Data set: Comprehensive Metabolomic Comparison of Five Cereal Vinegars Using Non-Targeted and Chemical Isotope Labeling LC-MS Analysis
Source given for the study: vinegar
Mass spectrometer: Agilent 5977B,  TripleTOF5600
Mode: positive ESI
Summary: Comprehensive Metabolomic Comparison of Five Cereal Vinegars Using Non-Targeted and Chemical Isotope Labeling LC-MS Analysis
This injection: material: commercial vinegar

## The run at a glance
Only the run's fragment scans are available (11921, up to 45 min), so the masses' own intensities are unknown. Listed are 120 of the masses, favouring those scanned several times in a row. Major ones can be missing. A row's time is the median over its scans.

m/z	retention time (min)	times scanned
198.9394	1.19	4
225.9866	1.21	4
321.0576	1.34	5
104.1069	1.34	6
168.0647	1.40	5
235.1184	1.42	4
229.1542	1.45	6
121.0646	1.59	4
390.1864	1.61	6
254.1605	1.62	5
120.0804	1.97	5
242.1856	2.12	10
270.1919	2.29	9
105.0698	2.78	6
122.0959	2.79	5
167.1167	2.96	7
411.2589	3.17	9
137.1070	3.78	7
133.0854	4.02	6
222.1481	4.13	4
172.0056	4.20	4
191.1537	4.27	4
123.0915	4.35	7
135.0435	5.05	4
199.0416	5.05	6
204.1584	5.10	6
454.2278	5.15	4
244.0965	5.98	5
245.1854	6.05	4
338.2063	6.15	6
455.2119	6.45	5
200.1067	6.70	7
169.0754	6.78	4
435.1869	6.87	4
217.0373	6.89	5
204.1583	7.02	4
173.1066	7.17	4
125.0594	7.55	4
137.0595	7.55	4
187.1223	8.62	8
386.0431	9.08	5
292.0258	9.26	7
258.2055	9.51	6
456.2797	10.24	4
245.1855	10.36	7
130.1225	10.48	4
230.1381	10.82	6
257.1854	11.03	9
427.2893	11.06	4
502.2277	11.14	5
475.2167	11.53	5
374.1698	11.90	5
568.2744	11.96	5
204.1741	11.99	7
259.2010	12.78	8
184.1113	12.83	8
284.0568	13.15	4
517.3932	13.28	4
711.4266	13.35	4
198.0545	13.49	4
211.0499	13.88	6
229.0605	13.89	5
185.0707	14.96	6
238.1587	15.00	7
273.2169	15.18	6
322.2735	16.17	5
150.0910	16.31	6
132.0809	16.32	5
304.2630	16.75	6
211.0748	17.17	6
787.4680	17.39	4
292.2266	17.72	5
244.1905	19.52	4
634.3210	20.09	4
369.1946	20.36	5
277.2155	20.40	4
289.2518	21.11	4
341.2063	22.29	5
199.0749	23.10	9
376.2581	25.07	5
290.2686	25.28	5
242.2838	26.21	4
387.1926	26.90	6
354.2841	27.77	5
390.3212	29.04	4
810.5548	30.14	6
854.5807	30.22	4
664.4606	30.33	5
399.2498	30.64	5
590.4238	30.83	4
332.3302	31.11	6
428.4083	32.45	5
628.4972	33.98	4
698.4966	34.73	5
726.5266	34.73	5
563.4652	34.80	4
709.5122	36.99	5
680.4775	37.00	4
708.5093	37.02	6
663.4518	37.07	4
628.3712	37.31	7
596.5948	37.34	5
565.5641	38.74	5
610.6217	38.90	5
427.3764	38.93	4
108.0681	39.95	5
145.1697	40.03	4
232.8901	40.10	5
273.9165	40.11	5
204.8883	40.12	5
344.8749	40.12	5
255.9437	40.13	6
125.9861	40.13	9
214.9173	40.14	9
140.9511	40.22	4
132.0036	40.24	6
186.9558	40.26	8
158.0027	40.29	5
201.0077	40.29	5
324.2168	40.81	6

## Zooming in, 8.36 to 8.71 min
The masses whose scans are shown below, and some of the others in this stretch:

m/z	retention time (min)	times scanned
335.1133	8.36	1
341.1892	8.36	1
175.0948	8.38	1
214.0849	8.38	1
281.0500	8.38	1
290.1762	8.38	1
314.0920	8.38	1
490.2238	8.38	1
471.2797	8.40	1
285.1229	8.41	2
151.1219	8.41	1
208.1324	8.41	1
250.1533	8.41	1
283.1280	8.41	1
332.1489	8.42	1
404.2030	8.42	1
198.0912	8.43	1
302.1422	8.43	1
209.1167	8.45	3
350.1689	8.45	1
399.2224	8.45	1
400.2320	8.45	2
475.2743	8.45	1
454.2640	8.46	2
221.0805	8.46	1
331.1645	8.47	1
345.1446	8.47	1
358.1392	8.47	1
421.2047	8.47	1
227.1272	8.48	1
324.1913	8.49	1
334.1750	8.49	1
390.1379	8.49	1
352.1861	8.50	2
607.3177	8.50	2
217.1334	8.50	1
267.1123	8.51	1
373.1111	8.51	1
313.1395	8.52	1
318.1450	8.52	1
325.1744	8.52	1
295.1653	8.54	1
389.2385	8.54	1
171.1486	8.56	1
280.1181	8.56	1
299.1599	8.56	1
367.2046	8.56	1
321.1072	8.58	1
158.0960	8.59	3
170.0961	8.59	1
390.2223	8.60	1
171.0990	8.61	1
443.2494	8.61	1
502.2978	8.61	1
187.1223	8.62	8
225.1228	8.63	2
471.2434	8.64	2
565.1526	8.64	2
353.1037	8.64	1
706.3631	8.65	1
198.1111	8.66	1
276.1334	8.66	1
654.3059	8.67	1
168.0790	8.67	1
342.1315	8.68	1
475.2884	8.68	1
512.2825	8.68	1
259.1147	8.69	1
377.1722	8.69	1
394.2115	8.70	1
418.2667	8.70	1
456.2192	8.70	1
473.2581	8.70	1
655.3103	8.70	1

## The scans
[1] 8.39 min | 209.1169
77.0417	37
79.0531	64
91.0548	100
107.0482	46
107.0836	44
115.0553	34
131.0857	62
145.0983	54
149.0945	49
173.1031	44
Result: Composition C12H17O3+; not identified further. A better scan would help confirm this.

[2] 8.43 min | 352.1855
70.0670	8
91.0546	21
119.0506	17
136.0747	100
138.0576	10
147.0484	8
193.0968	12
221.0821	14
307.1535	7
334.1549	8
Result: C17H26N3O5+; most likely C17H25N3O5 as [M+H]+. No structure assigned. Estimated probability 0.80.
Structure candidates for C17H25N3O5 [M+H]+, most likely first: Gly-Tyr-Leu, CC(C)CC(NC(=O)C(Cc1ccc(O)cc1)NC(=O)CN)C(=O)O (0.07) | Tyr-Gly-Ile, CCC(C)C(NC(=O)CNC(=O)C(N)Cc1ccc(O)cc1)C(=O)O (0.06) | Tyr-Leu-Gly, CC(C)CC(NC(=O)C(N)Cc1ccc(O)cc1)C(=O)NCC(=O)O (0.06) | Tyr-Gly-Leu, CC(C)CC(NC(=O)CNC(=O)C(N)Cc1ccc(O)cc1)C(=O)O (0.06) | Tyr-Ala-Val, CC(NC(=O)C(N)Cc1ccc(O)cc1)C(=O)NC(C(=O)O)C(C)C (0.05) | something else (0.70)
Annotated peaks: 221.0821: C12H13O4+ | 193.0968: C10H13N2O2+ | 136.0747: C8H10NO+ | 91.0546: C7H7+

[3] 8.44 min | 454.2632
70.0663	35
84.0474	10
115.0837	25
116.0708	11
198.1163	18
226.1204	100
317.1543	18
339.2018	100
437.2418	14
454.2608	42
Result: C21H36N5O6+; most likely C21H35N5O6 as [M+H]+. No structure assigned. Estimated probability 0.94.
Structure candidates for C21H35N5O6 [M+H]+, most likely first: CCC(C)C(NC(=O)C(CCC(N)=O)NC(=O)C1CCCN1)C(=O)N1CCCC1C(=O)O (in silico) (0.06) | CC(C)CC(NC(=O)C(CCC(N)=O)NC(=O)C1CCCN1)C(=O)N1CCCC1C(=O)O (in silico) (0.06) | something else (0.88)
Annotated peaks: 437.2418: C21H33N4O6+ (loss of NH3) | 339.2018: C16H27N4O4+ | 198.1163: C13H14N2+• | 116.0708: C5H10NO2+ | 70.0663: C4H8N+

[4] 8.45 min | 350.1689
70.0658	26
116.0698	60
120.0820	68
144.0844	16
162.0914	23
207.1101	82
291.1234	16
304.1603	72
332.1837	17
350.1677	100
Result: By mass alone: 116.0698 C5H10NO2+, 70.0658 C4H8N+.

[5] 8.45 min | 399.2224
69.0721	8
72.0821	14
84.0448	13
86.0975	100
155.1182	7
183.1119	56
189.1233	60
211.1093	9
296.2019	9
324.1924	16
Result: Composition C18H31N4O6+; not identified further. Estimated probability 0.99.
Annotated peaks: 324.1924: C16H26N3O4+ (loss of C2H5NO2) | 211.1093: C10H15N2O3+ | 189.1233: C8H17N2O3+ | 183.1119: C9H15N2O2+ | 155.1182: C8H15N2O+ | 86.0975: C5H12N+ | 84.0448: C4H6NO+

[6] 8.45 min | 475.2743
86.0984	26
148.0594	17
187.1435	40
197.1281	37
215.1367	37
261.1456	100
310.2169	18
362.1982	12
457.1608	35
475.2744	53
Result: Best ion formula, uncertain: C21H39N4O8+. Estimated probability 0.79.
Structure candidates for C21H38N4O8 [M+H]+, most likely first: CCC(C)C(N)C(=O)NC(CC(C)C)C(=O)NC(C(=O)NC(CCC(=O)O)C(=O)O)C(C)O (0.13) | something else (0.87)
Annotated peaks: 475.2744: C21H39N4O8+ precursor | 362.1982: C20H28NO5+ | 310.2169: C19H26N4+• | 261.1456: C11H21N2O5+ | 197.1281: C10H17N2O2+ | 187.1435: C9H19N2O2+

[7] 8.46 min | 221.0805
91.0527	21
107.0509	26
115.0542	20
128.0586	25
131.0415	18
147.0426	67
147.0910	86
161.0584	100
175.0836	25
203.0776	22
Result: Composition C12H13O4+; not identified further. A better scan would help confirm this. Much of the strong signal is not assigned to this ion.

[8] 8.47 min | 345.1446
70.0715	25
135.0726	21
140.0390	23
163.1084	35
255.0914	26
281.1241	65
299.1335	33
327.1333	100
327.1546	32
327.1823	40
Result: Best ion formula, uncertain: C18H21N2O5+. A better scan would help confirm this. Estimated probability 0.61.
Annotated peaks: 327.1333: C18H19N2O4+ (loss of H2O) | 281.1241: C14H19NO5+• | 255.0914: C18H11N2+ | 163.1084: C6H15N2O3+

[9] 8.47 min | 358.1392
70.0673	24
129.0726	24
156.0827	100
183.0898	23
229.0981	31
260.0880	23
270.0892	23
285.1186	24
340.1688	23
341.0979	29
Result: Losses from the precursor: C5H7NO3 to 229.0981.

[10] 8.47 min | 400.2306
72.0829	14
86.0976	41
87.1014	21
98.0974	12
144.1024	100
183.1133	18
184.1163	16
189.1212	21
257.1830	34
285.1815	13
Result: By mass alone: 144.1024 C7H14NO2+, 98.0974 C6H12N+, 86.0976 C5H12N+.

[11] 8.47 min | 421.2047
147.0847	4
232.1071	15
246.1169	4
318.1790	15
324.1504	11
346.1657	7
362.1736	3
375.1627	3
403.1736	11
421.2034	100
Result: C18H30N4NaO6+; most likely C18H30N4O6 as [M+Na]+. No structure assigned. This ion alone may not settle the call. Estimated probability 0.81.
Annotated peaks: 421.2034: C18H30N4NaO6+ precursor | 375.1627: C16H24N4NaO5+ (loss of C2H6O) | 362.1736: C18H24N3O5+ | 318.1790: C15H25N3NaO3+

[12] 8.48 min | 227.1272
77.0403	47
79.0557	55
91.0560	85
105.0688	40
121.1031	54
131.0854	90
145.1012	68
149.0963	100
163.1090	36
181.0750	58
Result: Composition C12H19O4+; not identified further. A better scan would help confirm this. Much of the strong signal is not assigned to this ion.

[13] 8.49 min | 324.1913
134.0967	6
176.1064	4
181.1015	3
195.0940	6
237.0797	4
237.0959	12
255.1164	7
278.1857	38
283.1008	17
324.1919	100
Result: Losses from the precursor: CH2O2 to 278.1857. By mass alone: 134.0967 C9H12N+.

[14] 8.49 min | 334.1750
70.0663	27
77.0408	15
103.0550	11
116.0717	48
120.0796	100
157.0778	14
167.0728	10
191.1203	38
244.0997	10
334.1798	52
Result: By mass alone: 116.0717 C5H10NO2+, 103.0550 C8H7+, 70.0663 C4H8N+.

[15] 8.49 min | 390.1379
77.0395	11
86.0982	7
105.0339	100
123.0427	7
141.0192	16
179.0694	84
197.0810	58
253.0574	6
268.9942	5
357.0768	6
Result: C16H24NO10+; most likely C16H20O10 as [M+NH4]+. No structure assigned. Estimated probability 0.95. Class: Organooxygen compounds.
Annotated peaks: 253.0574: C8H13O9+ | 197.0810: C10H13O4+ | 179.0694: C10H11O3+ | 141.0192: C6H5O4+ | 105.0339: C7H5O+ | 77.0395: C6H5+

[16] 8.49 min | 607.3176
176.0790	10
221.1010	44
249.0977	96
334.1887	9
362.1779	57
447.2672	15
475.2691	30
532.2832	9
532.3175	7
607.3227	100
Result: C27H43N8O8+; most likely C27H42N8O8 as [M+H]+. No structure assigned. Estimated probability 0.92.
Annotated peaks: 607.3227: C27H43N8O8+ precursor | 362.1779: C12H24N7O6+

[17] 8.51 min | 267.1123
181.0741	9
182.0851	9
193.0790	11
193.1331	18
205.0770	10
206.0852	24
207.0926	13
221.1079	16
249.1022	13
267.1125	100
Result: C16H15N2O2+; most likely C16H14N2O2 as [M+H]+. No structure assigned. Estimated probability 0.92.
Annotated peaks: 267.1125: C16H15N2O2+ precursor | 249.1022: C16H13N2O+ (loss of H2O) | 221.1079: C15H13N2+ (loss of CH2O2) | 207.0926: C14H11N2+ (loss of C2H4O2) | 206.0852: C14H10N2+• | 205.0770: C14H9N2+ (loss of C2H6O2) | 182.0851: C12H10N2+•

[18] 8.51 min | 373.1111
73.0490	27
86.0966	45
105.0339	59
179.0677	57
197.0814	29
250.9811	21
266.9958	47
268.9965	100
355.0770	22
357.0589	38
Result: Losses from the precursor: C6H8O6 to 197.0814. By mass alone: 86.0966 C5H12N+.

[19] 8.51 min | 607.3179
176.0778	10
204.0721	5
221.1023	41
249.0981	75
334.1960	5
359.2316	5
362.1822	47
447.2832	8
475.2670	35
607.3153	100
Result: C27H43N8O8+; most likely C27H42N8O8 as [M+H]+. No structure assigned. Estimated probability 0.92.
Annotated peaks: 607.3153: C27H43N8O8+ precursor | 475.2670: C23H35N6O5+ | 204.0721: C5H10N5O4+

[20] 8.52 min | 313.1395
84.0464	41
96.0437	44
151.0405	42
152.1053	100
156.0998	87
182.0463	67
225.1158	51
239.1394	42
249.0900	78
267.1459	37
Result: Losses from the precursor: C2H2O3 to 239.1394.

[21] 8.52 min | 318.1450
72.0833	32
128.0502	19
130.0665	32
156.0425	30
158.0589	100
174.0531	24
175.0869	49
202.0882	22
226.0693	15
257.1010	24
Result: Best ion formula, uncertain: C16H20N3O4+. A better scan would help confirm this.

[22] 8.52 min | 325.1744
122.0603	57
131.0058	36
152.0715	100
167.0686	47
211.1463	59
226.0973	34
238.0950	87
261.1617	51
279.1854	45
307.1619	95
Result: By mass alone: 152.0715 C8H10NO2+.

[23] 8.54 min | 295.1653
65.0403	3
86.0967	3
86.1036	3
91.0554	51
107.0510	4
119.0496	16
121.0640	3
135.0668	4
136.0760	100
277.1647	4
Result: H-Tyr-Leu-OH, CC(C)CC(NC(=O)C(N)Cc1ccc(O)cc1)C(=O)O or a close isomer (C15H22N2O4, [M+H]+). Estimated probability 0.92.
Structure candidates for C15H22N2O4 [M+H]+, most likely first: H-Tyr-Leu-OH, CC(C)CC(NC(=O)C(N)Cc1ccc(O)cc1)C(=O)O (0.20) | H-Tyr-Ile-OH, CCC(C)C(NC(=O)C(N)Cc1ccc(O)cc1)C(=O)O (0.09) | something else (0.71)
Annotated peaks: 136.0760: C8H10NO+ | 119.0496: C8H7O+ | 91.0554: C7H7+

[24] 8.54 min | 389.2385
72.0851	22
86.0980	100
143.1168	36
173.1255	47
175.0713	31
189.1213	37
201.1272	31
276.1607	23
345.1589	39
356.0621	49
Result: Best ion formula, uncertain: C17H33N4O6+.

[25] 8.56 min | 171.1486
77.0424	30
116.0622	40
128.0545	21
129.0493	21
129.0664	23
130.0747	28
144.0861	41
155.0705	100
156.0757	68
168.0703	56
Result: Best ion formula, uncertain: C9H19N2O+. Much of the strong signal is not assigned to this ion.

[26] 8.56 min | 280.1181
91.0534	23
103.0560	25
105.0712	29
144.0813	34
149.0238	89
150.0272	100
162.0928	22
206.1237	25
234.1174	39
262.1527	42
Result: Composition C14H18NO5+; not identified further. A better scan would help confirm this.

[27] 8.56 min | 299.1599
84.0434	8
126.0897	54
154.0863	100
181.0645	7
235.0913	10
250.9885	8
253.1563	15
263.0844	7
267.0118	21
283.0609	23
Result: C14H23N2O5+; most likely C14H22N2O5 as [M+H]+. No structure assigned. Estimated probability 0.80. Class: Carboxylic acids and derivatives.
Annotated peaks: 253.1563: C13H21N2O3+ (loss of CH2O2) | 181.0645: C13H9O+ | 154.0863: C8H12NO2+ | 84.0434: C4H6NO+

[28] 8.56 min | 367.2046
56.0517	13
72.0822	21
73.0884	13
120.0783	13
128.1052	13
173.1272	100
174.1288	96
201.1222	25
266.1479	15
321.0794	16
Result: Composition C18H28N3O5+; not identified further. The selected precursor is its M+1 isotope peak.

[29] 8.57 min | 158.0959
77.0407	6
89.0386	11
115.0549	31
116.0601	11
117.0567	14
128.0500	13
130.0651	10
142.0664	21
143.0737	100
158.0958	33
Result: Composition C11H12N+; not identified further. May be an in-source fragment. Estimated probability 1.00.
Annotated peaks: 158.0958: C11H12N+ precursor | 143.0737: C10H9N+• | 130.0651: C9H8N+ (loss of C2H4) | 128.0500: C9H6N+ (loss of C2H6) | 117.0567: C8H7N+• | 115.0549: C9H7+ (loss of C2H5N) | 89.0386: C7H5+ (loss of C4H7N)

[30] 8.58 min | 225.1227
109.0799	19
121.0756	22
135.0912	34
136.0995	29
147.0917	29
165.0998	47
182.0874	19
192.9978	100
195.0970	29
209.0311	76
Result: Best ion formula, uncertain: C11H17N2O3+. Much of the strong signal is not assigned to this ion.

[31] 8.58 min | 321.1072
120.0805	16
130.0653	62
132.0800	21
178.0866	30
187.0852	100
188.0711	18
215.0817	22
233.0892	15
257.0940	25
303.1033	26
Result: C15H17N2O6+; most likely C15H16N2O6 as [M+H]+. No structure assigned. Estimated probability 0.82.
Annotated peaks: 257.0940: C14H13N2O3+ (loss of CH2O2 + H2O) | 215.0817: C12H11N2O2+ | 188.0711: C11H10NO2+ | 178.0866: C10H12NO2+ | 132.0800: C9H10N+ | 130.0653: C9H8N+ | 120.0805: C8H10N+

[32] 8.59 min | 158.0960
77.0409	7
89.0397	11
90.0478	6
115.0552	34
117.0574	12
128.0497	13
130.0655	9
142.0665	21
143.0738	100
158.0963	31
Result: Composition C11H12N+; not identified further. May be an in-source fragment. Estimated probability 1.00.
Annotated peaks: 158.0963: C11H12N+ precursor | 143.0738: C10H9N+• | 130.0655: C9H8N+ (loss of C2H4) | 128.0497: C9H6N+ (loss of C2H6) | 117.0574: C8H7N+• | 115.0552: C9H7+ (loss of C2H5N) | 89.0397: C7H5+ (loss of C4H7N)

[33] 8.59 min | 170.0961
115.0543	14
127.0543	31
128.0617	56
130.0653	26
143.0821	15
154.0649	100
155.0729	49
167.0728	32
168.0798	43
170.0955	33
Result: Composition C12H12N+; not identified further. Estimated probability 1.00.
Annotated peaks: 170.0955: C12H12N+ precursor | 155.0729: C11H9N+• | 154.0649: C11H8N+ (loss of CH4) | 130.0653: C9H8N+ (loss of C3H4) | 128.0617: C10H8+• | 127.0543: C10H7+ (loss of C2H5N) | 115.0543: C9H7+ (loss of C3H5N)

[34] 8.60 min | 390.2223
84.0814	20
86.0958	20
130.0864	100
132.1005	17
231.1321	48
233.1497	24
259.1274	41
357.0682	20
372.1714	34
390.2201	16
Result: By mass alone: 86.0958 C5H12N+, 84.0814 C5H10N+.

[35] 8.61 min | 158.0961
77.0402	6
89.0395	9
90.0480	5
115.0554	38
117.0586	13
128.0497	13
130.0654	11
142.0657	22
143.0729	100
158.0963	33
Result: Composition C11H12N+; not identified further. May be an in-source fragment. Estimated probability 1.00.
Annotated peaks: 158.0963: C11H12N+ precursor | 143.0729: C10H9N+• | 142.0657: C10H8N+ (loss of CH4) | 130.0654: C9H8N+ (loss of C2H4) | 128.0497: C9H6N+ (loss of C2H6) | 115.0554: C9H7+ (loss of C2H5N) | 89.0395: C7H5+ (loss of C4H7N)

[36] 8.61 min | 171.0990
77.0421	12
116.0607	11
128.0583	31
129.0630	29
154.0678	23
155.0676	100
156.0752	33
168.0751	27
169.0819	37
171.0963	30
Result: Composition C12H12N+; not identified further. The selected precursor is its M+1 isotope peak.

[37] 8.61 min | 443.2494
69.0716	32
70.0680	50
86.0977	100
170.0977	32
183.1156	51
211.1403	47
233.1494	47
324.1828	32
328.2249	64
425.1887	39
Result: By mass alone: 170.0977 C12H12N+.

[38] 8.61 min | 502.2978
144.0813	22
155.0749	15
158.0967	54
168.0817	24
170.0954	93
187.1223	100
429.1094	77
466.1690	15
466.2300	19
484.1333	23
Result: By mass alone: 158.0967 C11H12N+, 144.0813 C10H10N+.

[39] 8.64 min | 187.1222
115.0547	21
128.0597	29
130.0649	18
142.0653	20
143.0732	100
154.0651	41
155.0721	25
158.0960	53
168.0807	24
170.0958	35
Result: Tentatively Tetrahydroharman, CC1NCCc2c1[nH]c1ccccc21 (C12H14N2, [M+H]+). Estimated probability 0.61.
Structure candidates for C12H14N2 [M+H]+, most likely first: Tetrahydroharman, CC1NCCc2c1[nH]c1ccccc21 (0.61) | 1-methyl-2,3,4,5-tetrahydro-1H-pyrido[4,3-b]indole, CC1NCCc2[nH]c3ccccc3c21 (0.06) | something else (0.33)
Annotated peaks: 170.0958: C12H12N+ (loss of NH3) | 158.0960: C11H12N+ (loss of CH3N) | 155.0721: C11H9N+• | 143.0732: C10H9N+• | 142.0653: C10H8N+ (loss of C2H7N) | 130.0649: C9H8N+ (loss of C3H7N) | 115.0547: C9H7+ (loss of C3H8N2)

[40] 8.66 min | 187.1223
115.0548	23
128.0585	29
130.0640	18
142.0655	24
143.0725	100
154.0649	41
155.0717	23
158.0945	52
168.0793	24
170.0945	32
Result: Tentatively Tetrahydroharman, CC1NCCc2c1[nH]c1ccccc21 (C12H14N2, [M+H]+).

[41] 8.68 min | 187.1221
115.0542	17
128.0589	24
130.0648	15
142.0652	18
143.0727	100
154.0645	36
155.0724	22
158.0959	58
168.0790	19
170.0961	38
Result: Composition C12H15N2+; not identified further. Estimated probability 1.00.
Annotated peaks: 170.0961: C12H12N+ (loss of NH3) | 158.0959: C11H12N+ (loss of CH3N) | 155.0724: C11H9N+• | 143.0727: C10H9N+• | 142.0652: C10H8N+ (loss of C2H7N) | 130.0648: C9H8N+ (loss of C3H7N) | 115.0542: C9H7+ (loss of C3H8N2)

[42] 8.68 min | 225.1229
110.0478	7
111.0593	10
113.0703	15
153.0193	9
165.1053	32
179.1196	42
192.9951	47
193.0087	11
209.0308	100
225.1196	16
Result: Best ion formula, uncertain: C11H17N2O3+. Much of the strong signal is not assigned to this ion.

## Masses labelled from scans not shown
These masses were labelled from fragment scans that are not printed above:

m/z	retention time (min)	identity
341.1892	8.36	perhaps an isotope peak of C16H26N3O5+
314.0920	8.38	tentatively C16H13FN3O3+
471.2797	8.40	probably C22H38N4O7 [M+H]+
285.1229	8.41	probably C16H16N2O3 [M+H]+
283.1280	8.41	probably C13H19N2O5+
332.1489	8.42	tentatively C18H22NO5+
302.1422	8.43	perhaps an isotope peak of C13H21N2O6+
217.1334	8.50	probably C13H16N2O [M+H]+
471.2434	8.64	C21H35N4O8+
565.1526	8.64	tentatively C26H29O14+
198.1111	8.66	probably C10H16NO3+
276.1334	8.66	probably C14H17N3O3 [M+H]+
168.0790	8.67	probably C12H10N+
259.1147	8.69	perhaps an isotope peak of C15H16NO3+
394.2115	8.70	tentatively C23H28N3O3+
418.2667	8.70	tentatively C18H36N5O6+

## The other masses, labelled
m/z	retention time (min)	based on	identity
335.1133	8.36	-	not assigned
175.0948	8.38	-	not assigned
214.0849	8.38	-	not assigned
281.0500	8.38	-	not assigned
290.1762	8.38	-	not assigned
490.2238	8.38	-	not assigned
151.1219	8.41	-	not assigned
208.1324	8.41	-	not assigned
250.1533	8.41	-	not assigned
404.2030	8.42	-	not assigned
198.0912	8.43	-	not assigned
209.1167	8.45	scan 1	probably C12H17O3+
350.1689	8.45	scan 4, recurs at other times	not assigned (perhaps background, or a peak's tail)
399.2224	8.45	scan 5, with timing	probably [M+H]+ of the molecule that gives 421.2047 (C18H30N4O6)
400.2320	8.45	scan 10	not assigned
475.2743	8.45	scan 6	tentatively C21H39N4O8+
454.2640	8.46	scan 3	probably C21H35N5O6 [M+H]+
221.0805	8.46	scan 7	probably C12H13O4+ (the spectrum may be mixed)
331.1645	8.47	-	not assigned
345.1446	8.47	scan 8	tentatively C18H21N2O5+
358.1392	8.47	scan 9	not assigned
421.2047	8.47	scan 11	probably C18H30N4O6 [M+Na]+
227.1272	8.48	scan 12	probably C12H19O4+ (the spectrum may be mixed)
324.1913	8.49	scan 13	not assigned
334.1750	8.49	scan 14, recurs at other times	not assigned (perhaps background, or a peak's tail)
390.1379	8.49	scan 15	probably C16H20O10 [M+NH4]+
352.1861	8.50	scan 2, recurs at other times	probably C17H25N3O5 [M+H]+ (perhaps background, or a peak's tail)
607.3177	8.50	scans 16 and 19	probably C27H42N8O8 [M+H]+
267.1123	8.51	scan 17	probably C16H14N2O2 [M+H]+
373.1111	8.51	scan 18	not assigned
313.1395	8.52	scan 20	not assigned
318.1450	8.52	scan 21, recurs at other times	tentatively C16H20N3O4+ (perhaps background, or a peak's tail)
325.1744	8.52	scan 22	not assigned
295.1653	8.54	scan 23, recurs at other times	H-Tyr-Leu-OH or an isomer, C15H22N2O4 [M+H]+ (perhaps background, or a peak's tail)
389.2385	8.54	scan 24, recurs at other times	tentatively C17H33N4O6+ (perhaps background, or a peak's tail)
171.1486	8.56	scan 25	tentatively C9H19N2O+ (the spectrum may be mixed)
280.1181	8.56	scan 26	probably C14H18NO5+
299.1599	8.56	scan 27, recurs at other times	probably C14H22N2O5 [M+H]+ (perhaps background, or a peak's tail)
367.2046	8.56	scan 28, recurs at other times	perhaps an isotope peak of C18H28N3O5+ (perhaps background, or a peak's tail)
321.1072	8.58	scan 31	probably C15H16N2O6 [M+H]+
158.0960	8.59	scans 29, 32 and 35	C11H12N+
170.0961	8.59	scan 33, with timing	probably [M+H-NH3]+ of the molecule that gives 187.1223 (tentatively Tetrahydroharman)
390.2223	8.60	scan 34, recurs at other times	not assigned (perhaps background, or a peak's tail)
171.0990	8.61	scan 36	perhaps an isotope peak of C12H12N+
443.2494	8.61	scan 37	not assigned
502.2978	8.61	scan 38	not assigned
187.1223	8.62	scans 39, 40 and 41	tentatively Tetrahydroharman, C12H14N2 [M+H]+
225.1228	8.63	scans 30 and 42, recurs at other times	tentatively C11H17N2O3+ (the spectrum may be mixed) (perhaps background, or a peak's tail)
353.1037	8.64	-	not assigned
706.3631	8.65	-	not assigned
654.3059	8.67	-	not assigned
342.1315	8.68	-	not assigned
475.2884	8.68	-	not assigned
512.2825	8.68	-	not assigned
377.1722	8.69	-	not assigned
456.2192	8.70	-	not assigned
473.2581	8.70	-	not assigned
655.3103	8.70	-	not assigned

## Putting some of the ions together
- At 8.47 min, 2 masses probably come from one molecule, C18H30N4O6: 421.2047 [M+Na]+ and 399.2224 [M+H]+.
- At 8.62 min, 2 masses probably come from one molecule, tentatively Tetrahydroharman (C12H14N2): 187.1223 [M+H]+ and 170.0961 [M+H-NH3]+.